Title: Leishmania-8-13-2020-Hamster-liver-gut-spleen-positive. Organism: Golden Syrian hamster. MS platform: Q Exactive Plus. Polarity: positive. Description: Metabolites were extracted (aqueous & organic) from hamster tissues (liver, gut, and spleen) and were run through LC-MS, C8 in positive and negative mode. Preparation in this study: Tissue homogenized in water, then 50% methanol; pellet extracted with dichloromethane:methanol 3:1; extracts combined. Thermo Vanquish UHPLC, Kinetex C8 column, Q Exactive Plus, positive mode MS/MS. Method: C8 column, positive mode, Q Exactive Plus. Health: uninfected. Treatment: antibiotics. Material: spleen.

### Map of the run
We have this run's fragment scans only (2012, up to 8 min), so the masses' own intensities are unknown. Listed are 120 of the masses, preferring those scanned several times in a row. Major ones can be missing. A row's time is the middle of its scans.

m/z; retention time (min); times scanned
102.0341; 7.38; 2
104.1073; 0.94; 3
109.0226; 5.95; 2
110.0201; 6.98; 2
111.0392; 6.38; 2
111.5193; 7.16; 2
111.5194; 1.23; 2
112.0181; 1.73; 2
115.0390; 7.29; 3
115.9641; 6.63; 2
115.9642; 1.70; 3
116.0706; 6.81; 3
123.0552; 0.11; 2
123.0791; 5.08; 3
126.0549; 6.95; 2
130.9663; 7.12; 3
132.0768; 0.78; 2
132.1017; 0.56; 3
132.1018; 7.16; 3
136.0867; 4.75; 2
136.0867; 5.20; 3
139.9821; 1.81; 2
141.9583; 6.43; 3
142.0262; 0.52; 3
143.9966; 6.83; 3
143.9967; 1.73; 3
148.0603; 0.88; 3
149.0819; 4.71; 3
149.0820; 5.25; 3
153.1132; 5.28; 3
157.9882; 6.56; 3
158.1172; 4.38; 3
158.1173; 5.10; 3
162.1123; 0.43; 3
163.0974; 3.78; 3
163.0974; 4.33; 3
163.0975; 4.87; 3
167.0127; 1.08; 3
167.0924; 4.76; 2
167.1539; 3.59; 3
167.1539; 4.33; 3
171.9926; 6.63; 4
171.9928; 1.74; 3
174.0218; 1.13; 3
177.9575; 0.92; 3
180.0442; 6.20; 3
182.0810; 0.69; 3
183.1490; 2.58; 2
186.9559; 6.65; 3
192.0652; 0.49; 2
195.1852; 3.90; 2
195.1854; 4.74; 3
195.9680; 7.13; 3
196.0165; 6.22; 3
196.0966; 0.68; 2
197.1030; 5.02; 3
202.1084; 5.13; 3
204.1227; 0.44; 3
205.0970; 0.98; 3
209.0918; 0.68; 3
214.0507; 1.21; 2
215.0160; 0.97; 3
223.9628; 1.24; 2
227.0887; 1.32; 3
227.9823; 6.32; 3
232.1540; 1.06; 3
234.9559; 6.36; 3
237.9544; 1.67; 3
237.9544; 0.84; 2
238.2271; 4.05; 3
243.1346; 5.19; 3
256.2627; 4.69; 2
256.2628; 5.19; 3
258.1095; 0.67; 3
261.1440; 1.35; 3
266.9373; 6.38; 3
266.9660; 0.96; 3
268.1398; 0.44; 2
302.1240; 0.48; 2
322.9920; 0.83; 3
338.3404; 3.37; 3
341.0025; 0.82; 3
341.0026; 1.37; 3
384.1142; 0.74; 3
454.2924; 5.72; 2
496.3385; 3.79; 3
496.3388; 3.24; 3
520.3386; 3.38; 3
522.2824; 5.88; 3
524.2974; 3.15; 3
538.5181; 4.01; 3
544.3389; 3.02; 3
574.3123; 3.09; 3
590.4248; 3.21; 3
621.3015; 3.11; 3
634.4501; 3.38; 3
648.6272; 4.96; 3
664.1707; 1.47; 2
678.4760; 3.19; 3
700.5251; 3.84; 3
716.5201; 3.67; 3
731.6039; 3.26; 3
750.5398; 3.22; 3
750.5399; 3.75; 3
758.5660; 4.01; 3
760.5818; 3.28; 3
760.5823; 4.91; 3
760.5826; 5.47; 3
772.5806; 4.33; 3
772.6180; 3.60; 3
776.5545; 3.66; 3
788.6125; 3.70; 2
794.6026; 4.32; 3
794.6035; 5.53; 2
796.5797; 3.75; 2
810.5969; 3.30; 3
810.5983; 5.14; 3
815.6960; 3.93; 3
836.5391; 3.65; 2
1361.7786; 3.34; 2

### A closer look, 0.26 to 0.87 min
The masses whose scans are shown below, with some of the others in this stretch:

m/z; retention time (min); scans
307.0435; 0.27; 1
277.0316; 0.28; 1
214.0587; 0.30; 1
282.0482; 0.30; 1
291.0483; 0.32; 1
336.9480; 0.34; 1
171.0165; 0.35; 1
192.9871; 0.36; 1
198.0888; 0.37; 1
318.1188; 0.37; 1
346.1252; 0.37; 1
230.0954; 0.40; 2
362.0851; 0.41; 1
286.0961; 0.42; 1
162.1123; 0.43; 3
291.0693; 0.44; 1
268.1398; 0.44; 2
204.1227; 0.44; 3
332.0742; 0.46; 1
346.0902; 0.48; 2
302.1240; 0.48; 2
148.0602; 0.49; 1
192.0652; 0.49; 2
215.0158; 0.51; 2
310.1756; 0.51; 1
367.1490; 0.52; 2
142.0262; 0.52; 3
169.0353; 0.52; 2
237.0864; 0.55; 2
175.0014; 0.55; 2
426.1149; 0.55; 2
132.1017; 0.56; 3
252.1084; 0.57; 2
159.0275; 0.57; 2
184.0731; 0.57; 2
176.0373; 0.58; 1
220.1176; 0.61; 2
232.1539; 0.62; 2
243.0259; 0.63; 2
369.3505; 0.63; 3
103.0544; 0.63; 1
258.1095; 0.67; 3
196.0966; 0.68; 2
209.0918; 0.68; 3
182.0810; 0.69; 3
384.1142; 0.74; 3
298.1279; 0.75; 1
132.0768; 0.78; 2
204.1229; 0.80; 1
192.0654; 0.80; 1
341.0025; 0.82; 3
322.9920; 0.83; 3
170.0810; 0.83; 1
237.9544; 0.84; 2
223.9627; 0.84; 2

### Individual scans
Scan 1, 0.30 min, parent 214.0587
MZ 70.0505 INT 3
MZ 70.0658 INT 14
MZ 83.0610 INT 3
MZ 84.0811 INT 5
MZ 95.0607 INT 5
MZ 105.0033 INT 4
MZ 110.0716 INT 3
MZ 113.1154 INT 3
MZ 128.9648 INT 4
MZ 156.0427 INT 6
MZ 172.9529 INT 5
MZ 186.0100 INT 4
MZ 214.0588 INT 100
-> Ion formula probably C6H13KN3O3+. The call may need more than this one scan. Estimated probability 0.53.
Structure candidates for C6H13N3O3 [M+K]+, most likely first: Citrulline, NC(=O)NCCCC(N)C(=O)O 0.17; not listed 0.83
Peaks: 214.0588 precursor; 156.0427 C5H11KNO2+ loss of CH2N2O; 110.0716 C5H8N3+; 95.0607 C5H7N2+; 84.0811 C5H10N+; 83.0610 C4H7N2+; 70.0658 C4H8N+

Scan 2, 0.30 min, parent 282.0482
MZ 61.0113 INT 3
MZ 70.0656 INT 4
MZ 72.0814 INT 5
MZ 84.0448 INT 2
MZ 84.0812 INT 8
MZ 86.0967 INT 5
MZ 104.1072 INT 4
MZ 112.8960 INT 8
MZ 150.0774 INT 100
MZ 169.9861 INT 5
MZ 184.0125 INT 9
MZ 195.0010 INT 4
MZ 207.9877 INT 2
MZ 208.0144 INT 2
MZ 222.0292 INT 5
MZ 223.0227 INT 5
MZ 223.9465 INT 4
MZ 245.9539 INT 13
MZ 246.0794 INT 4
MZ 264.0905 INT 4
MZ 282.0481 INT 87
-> No annotation.

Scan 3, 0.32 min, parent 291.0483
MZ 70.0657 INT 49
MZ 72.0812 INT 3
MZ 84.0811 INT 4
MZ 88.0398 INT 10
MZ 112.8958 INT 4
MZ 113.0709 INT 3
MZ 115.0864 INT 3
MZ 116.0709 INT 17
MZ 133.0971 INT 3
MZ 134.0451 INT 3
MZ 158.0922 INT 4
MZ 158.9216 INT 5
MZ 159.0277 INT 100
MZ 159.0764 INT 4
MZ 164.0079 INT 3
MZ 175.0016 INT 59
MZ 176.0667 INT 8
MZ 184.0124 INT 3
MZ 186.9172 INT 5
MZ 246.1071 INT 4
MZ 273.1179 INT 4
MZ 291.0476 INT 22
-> Ion formula probably C10H12KN4O4+. Another ion of the same compound would help confirm this. Estimated probability 0.50.
Peaks: 291.0476 precursor; 176.0667 C5H10N3O4+; 175.0016 C5H4KN4O+; 116.0709 C5H10NO2+; 88.0398 C3H6NO2+; 84.0811 C5H10N+; 70.0657 C4H8N+

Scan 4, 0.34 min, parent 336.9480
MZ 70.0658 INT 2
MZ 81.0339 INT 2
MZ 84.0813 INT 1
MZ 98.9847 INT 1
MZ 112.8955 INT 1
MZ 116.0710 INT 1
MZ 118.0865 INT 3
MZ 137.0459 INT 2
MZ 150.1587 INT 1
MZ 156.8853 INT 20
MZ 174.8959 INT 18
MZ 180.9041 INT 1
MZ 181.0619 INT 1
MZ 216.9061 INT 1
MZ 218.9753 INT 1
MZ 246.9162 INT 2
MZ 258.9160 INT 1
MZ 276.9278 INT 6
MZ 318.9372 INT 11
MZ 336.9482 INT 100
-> Likely inorganic or metal-containing ion. Estimated probability 0.80.

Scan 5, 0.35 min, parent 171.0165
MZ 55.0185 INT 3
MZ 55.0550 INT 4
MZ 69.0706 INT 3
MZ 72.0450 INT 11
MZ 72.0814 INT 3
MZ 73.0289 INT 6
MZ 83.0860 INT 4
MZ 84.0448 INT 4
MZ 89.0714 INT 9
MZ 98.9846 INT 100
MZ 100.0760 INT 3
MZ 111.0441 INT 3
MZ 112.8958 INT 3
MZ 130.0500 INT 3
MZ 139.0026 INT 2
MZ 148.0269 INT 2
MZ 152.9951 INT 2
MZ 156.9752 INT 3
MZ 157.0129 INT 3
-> No confident match or formula.

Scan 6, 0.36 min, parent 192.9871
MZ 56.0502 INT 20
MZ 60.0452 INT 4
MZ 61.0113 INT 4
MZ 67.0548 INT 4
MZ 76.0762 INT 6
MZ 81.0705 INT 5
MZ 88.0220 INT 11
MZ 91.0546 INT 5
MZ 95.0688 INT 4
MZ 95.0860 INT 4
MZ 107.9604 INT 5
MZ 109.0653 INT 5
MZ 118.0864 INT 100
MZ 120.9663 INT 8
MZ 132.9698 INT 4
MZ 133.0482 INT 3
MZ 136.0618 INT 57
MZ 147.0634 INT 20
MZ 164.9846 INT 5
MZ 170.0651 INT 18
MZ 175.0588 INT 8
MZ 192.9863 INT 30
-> Not annotated.

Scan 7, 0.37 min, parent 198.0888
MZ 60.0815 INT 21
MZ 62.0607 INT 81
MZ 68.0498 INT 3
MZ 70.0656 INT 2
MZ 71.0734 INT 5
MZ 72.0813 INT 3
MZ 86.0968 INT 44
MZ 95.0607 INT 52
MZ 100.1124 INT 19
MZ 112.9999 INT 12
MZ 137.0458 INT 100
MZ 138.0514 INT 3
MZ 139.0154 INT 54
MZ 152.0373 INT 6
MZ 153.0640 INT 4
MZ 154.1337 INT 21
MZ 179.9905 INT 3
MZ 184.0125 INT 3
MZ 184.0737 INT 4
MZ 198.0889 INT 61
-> Ion formula probably C6H17NO4P+. This scan alone may not settle the call. Estimated probability 0.89.
Structure candidates for C6H16NO4P [M+H]+, most likely first: 2-[hydroxy(methoxy)phosphoryl]oxyethyl-trimethylazanium, COP(=O)([O-])OCC[N+](C)(C)C 0.14; not listed 0.86
Peaks: 198.0889 precursor; 139.0154 C3H8O4P+ loss of C3H9N; 112.9999 CH6O4P+ loss of C5H11N; 100.1124 C6H14N+ loss of H3PO4; 86.0968 C5H12N+; 62.0607 C2H8NO+; 60.0815 C3H10N+

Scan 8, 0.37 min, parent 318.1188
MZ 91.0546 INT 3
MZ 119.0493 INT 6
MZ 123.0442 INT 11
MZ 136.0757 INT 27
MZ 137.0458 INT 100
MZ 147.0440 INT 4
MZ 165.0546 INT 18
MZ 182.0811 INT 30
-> Ranked ion formulas (unconfirmed): C14H24NO3S2+ 0.09. Low-mass fragments fit 123.0442 C7H7O2+.

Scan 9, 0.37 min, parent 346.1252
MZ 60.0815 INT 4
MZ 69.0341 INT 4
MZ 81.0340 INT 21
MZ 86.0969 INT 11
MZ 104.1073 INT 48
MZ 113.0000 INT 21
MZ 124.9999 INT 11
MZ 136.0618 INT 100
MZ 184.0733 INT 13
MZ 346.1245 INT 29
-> Mass differences fit C6H10O5 to 184.0733. Low-mass fragments fit 104.1073 C5H14NO+, 86.0969 C5H12N+, 81.0340 C5H5O+. Possible markers: 104.1073 (choline).

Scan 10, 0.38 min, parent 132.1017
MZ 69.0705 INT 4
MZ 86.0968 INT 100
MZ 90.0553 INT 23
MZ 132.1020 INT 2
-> [M+H]+ of C6H13NO2; a weak lead is Leucine, CC(C)CC(N)C(=O)O or something close to it. Estimated probability 0.55. Likely class: Carboxylic acids and derivatives.
Peaks: 132.1020 precursor; 90.0553 C3H8NO2+ loss of C3H6; 86.0968 C5H12N+ loss of CH2O2; 69.0705 C5H9+ loss of CH5NO2

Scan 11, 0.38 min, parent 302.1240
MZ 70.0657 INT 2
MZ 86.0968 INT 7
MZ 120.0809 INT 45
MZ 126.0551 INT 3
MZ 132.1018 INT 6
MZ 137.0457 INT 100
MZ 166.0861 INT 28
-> Ranked ion formulas (unconfirmed): C14H24NO2S2+ 0.20. Low-mass fragments fit 120.0809 C8H10N+, 86.0968 C5H12N+. Possible markers: 120.0809 (phenylalanine immonium).

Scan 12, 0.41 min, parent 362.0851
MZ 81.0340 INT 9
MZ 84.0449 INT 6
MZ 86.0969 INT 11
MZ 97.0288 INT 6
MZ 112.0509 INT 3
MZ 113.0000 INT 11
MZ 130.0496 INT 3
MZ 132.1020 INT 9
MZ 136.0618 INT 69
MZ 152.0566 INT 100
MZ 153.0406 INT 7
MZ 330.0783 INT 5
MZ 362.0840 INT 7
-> Ion formula probably C11H17N5O7P+. Estimated probability 0.57. Likely class: Purine nucleotides.
Peaks: 362.0840 precursor; 132.1020 C6H14NO2+; 113.0000 CH6O4P+; 97.0288 C5H5O2+; 86.0969 C5H12N+; 84.0449 C4H6NO+; 81.0340 C5H5O+

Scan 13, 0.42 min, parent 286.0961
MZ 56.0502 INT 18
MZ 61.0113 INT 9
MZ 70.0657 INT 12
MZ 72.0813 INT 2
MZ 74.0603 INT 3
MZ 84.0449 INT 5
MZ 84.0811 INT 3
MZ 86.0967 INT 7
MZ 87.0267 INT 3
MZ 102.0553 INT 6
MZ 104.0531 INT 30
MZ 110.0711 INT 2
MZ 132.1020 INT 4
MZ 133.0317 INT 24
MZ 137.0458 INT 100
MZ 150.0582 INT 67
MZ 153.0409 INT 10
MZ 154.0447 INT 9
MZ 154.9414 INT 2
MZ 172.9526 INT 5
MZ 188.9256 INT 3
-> Low-mass fragments fit 102.0553 C4H8NO2+, 86.0967 C5H12N+, 84.0449 C4H6NO+, 70.0657 C4H8N+, 56.0502 C3H6N+.

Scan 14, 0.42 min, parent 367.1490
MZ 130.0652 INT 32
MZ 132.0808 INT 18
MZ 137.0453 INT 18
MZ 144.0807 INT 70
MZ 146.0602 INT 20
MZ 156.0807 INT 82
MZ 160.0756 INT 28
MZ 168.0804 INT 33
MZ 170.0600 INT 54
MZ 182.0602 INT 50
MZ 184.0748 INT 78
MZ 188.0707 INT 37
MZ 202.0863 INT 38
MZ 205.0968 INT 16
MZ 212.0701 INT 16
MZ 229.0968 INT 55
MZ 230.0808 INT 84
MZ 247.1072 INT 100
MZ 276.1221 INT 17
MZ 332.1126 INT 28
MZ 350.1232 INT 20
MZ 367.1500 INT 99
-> Mass differences fit NH3 to 350.1232, H2O + NH3 to 332.1126, C6H10O5 to 205.0968. Low-mass fragments fit 156.0807 C11H10N+, 144.0807 C10H10N+, 132.0808 C9H10N+, 130.0652 C9H8N+. Possible markers: 130.0652 (indole methylene).

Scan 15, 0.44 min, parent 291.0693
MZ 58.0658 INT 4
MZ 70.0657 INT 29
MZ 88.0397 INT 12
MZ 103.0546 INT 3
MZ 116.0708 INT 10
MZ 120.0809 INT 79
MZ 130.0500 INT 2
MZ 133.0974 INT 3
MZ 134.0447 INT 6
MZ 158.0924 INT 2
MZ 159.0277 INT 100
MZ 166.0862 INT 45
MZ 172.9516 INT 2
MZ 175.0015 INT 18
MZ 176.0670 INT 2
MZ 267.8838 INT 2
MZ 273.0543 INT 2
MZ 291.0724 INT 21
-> Likely Inosine, O=c1nc[nH]c2c1ncn2C1OC(CO)C(O)C1O (C10H12N4O5, [M+Na]+). Estimated probability 0.80. Likely class: Purine nucleosides.
Structure candidates for C10H12N4O5 [M+Na]+, most likely first: Inosine, O=c1nc[nH]c2c1ncn2C1OC(CO)C(O)C1O 0.80; not listed 0.20
Peaks: 291.0724 precursor; 175.0015 C7H4NaO4+; 166.0862 C9H12NO2+; 159.0277 C5H4N4NaO+; 134.0447 C4H8NO4+; 120.0809 C8H10N+; 116.0708 C5H10NO2+; 88.0397 C3H6NO2+; 70.0657 C4H8N+

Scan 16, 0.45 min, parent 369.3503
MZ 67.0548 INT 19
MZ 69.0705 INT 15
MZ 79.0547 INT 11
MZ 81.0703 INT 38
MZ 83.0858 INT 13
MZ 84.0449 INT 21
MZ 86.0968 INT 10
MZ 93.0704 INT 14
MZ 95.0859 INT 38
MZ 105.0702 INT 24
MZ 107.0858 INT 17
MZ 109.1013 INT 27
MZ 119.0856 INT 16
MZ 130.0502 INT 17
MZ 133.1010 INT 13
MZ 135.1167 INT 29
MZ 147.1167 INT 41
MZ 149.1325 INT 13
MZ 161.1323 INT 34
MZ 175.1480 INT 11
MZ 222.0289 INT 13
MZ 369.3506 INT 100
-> Low-mass fragments fit 161.1323 C12H17+, 149.1325 C11H17+, 147.1167 C11H15+, 135.1167 C10H15+, 133.1010 C10H13+, 130.0502 C5H8NO3+, 119.0856 C9H11+, 109.1013 C8H13+, 107.0858 C8H11+, 105.0702 C8H9+, 95.0859 C7H11+, 93.0704 C7H9+, 86.0968 C5H12N+, 84.0449 C4H6NO+, 83.0858 C6H11+, 81.0703 C6H9+, 79.0547 C6H7+, 69.0705 C5H9+, 67.0548 C5H7+. Possible markers: 86.0968 (leucine or isoleucine immonium), 84.0449 (glutamate or glutamine fragment).

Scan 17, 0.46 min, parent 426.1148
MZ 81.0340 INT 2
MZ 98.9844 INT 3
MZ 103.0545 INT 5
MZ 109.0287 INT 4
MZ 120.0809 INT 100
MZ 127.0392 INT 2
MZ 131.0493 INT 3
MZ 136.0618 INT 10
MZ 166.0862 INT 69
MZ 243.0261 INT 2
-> Ranked ion formulas (unconfirmed): C20H21NNaO8+ 0.32. Low-mass fragments fit 120.0809 C8H10N+. Possible markers: 120.0809 (phenylalanine immonium).

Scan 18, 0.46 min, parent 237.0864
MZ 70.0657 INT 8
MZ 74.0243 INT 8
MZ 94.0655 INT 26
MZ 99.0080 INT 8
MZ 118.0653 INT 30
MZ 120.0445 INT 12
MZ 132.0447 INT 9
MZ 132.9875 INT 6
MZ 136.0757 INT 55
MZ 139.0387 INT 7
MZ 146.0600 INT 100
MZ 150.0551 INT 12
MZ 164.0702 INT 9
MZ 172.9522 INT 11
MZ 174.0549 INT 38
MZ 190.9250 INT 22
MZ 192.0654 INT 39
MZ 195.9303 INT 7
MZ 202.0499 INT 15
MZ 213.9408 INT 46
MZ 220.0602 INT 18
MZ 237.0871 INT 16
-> Likely Formylkynurenine, NC(CC(=O)c1ccccc1NC=O)C(=O)O (C11H12N2O4, [M+H]+). Estimated probability 0.84. Likely class: Organooxygen compounds.
Structure candidates for C11H12N2O4 [M+H]+, most likely first: Formylkynurenine, NC(CC(=O)c1ccccc1NC=O)C(=O)O 0.84; 4-(2-aminophenyl)-2-formamido-4-oxobutanoic acid, Nc1ccccc1C(=O)CC(NC=O)C(=O)O 0.09; not listed 0.07
Peaks: 237.0871 precursor; 220.0602 C11H10NO4+ loss of NH3; 202.0499 C11H8NO3+ loss of H2O + NH3; 192.0654 C10H10NO3+ loss of CH3NO; 174.0549 C10H8NO2+ loss of CH5NO2; 164.0702 C9H10NO2+ (piece *CC(=O)c1ccccc1NC=O); 150.0551 C8H8NO2+ (piece *C(=O)c1ccccc1NC=O); 146.0600 C9H8NO+ loss of C2H5NO3; 139.0387 C7H7O3+ loss of C4H6N2O; 136.0757 C8H10NO+; 132.0447 C8H6NO+; 120.0445 C7H6NO+ (piece *c1ccccc1NC=O); 118.0653 C8H8N+; 99.0080 C4H3O3+; 94.0655 C6H8N+; 74.0243 C2H4NO2+; 70.0657 C4H8N+

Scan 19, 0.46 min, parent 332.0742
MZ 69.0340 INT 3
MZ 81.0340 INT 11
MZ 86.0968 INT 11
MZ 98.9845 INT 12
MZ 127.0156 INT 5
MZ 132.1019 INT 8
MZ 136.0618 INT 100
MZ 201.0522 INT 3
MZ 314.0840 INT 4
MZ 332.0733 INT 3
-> Likely Deoxyadenosine monophosphate, Nc1ncnc2c1ncn2C1CC(O)C(COP(=O)(O)O)O1 or a close isomer (C10H14N5O6P, [M+H]+). Estimated probability 0.73. Likely class: Purine nucleotides.
Structure candidates for C10H14N5O6P [M+H]+, most likely first: Deoxyadenosine monophosphate, Nc1ncnc2c1ncn2C1CC(O)C(COP(=O)(O)O)O1 0.27; Nc1ncnc2c1ncn2C1CC(OP(=O)(O)O)C(CO)O1 0.09; oxetanocin A 4-(dihydrogen phosphate), Nc1ncnc2c1ncn2C1OC(COP(=O)(O)O)C1CO 0.04; not listed 0.60
Peaks: 332.0733 precursor; 127.0156 C2H8O4P+; 98.9845 H4O4P+; 86.0968 C5H12N+; 81.0340 C5H5O+

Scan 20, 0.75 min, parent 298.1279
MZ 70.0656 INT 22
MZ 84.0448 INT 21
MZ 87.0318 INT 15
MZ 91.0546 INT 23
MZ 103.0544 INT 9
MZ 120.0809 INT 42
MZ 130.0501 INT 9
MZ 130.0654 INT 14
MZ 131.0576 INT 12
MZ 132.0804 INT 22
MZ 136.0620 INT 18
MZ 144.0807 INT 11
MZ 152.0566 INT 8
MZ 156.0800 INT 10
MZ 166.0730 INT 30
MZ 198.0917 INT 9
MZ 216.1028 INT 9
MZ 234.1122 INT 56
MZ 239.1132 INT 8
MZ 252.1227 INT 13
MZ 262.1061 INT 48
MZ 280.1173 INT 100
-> C14H20NO6+; most likely C14H19NO6 as [M+H]+. No structure assigned. Estimated probability 0.92. Likely class: Carboxylic acids and derivatives.
Structure candidates for C14H19NO6 [M+H]+, most likely first: O=C(O)C(Cc1ccccc1)NCC1(O)OCC(O)C1O 0.24; O=C(O)C(Cc1ccccc1)NCC(=O)C(O)C(O)CO 0.19; not listed 0.57
Peaks: 252.1227 C13H18NO4+ loss of CH2O2; 234.1122 C13H16NO3+ loss of CH2O2 + H2O; 216.1028 C13H14NO2+; 198.0917 C13H12NO+; 152.0566 C4H10NO5+; 144.0807 C10H10N+; 132.0804 C9H10N+; 130.0654 C9H8N+; 130.0501 C5H8NO3+; 120.0809 C8H10N+; 103.0544 C8H7+; 91.0546 C7H7+; 84.0448 C4H6NO+; 70.0656 C4H8N+

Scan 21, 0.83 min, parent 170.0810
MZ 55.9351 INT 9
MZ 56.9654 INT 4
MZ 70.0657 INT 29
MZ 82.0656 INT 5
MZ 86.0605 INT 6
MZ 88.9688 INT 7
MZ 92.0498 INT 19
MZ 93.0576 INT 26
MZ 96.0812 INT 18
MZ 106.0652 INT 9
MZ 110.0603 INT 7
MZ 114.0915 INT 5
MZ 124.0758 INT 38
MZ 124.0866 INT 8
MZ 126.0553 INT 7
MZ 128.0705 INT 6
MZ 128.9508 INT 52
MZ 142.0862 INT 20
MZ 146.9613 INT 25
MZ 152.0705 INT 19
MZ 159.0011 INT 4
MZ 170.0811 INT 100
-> The ion is C8H12NO3+. Estimated probability 0.95.
Peaks: 170.0811 precursor; 152.0705 C8H10NO2+ loss of H2O; 142.0862 C7H12NO2+ loss of CO; 128.0705 C6H10NO2+ loss of C2H2O; 126.0553 C6H8NO2+ loss of C2H4O; 124.0758 C7H10NO+ loss of CH2O2; 114.0915 C6H12NO+ loss of C2O2; 110.0603 C6H8NO+ loss of C2H4O2; 106.0652 C7H8N+ loss of CH2O2 + H2O; 96.0812 C6H10N+ loss of C2H2O3; 93.0576 C6H7N+•; 92.0498 C6H6N+ loss of C2H6O3; 86.0605 C4H8NO+ loss of C4H4O2; 82.0656 C5H8N+ loss of C3H4O3; 70.0657 C4H8N+

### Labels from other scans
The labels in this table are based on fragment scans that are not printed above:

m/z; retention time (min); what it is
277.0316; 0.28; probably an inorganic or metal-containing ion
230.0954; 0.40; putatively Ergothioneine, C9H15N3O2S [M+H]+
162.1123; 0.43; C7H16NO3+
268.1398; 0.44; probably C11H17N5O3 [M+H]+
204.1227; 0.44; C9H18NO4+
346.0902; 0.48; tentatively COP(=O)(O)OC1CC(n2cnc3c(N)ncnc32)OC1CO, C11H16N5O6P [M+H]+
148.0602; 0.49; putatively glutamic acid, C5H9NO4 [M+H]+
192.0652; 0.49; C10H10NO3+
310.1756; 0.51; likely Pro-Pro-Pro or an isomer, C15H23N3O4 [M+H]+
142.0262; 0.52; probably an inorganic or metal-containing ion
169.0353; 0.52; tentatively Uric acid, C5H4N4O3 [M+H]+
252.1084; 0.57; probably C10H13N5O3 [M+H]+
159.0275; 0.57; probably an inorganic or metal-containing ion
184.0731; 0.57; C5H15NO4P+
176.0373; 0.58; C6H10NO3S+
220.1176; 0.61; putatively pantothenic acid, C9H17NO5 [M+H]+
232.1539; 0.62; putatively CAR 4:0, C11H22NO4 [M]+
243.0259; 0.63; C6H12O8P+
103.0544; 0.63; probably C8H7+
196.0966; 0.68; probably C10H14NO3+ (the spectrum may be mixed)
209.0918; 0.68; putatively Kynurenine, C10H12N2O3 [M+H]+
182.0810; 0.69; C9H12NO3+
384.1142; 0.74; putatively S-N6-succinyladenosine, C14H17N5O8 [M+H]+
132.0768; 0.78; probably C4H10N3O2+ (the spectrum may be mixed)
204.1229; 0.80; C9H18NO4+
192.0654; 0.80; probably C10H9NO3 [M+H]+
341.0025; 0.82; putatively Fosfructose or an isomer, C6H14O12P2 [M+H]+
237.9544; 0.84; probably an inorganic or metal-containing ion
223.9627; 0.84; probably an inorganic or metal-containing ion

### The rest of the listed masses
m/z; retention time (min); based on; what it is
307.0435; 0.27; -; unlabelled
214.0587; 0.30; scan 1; tentatively C6H13KN3O3+
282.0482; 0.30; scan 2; unlabelled
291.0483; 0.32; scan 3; tentatively C10H12KN4O4+
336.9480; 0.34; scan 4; probably an inorganic or metal-containing ion
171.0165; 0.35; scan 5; unlabelled
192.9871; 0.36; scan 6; unlabelled
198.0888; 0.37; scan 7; tentatively C6H17NO4P+
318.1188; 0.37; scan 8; unlabelled
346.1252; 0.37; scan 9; unlabelled
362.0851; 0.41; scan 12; tentatively C11H17N5O7P+
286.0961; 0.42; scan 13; unlabelled
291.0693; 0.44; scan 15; likely Inosine, C10H12N4O5 [M+Na]+
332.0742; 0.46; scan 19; likely Deoxyadenosine monophosphate or an isomer, C10H14N5O6P [M+H]+
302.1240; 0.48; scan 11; unlabelled
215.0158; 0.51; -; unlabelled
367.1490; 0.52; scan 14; unlabelled
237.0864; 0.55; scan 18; likely Formylkynurenine, C11H12N2O4 [M+H]+
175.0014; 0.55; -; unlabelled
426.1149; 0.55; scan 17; unlabelled
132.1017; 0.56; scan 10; tentatively Leucine or an isomer, C6H13NO2 [M+H]+
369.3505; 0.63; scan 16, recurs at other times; unlabelled (perhaps background, or a peak's tail)
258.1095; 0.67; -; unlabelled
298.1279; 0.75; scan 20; probably C14H19NO6 [M+H]+
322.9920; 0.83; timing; probably [M+H-H2O]+ of the molecule that gives 341.0025 (putatively Fosfructose or an isomer)
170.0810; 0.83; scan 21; C8H12NO3+

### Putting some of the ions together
- At 0.82 min, 2 masses probably come from one molecule, putatively Fosfructose or an isomer (C6H14O12P2): 341.0025 [M+H]+ and 322.9920 [M+H-H2O]+.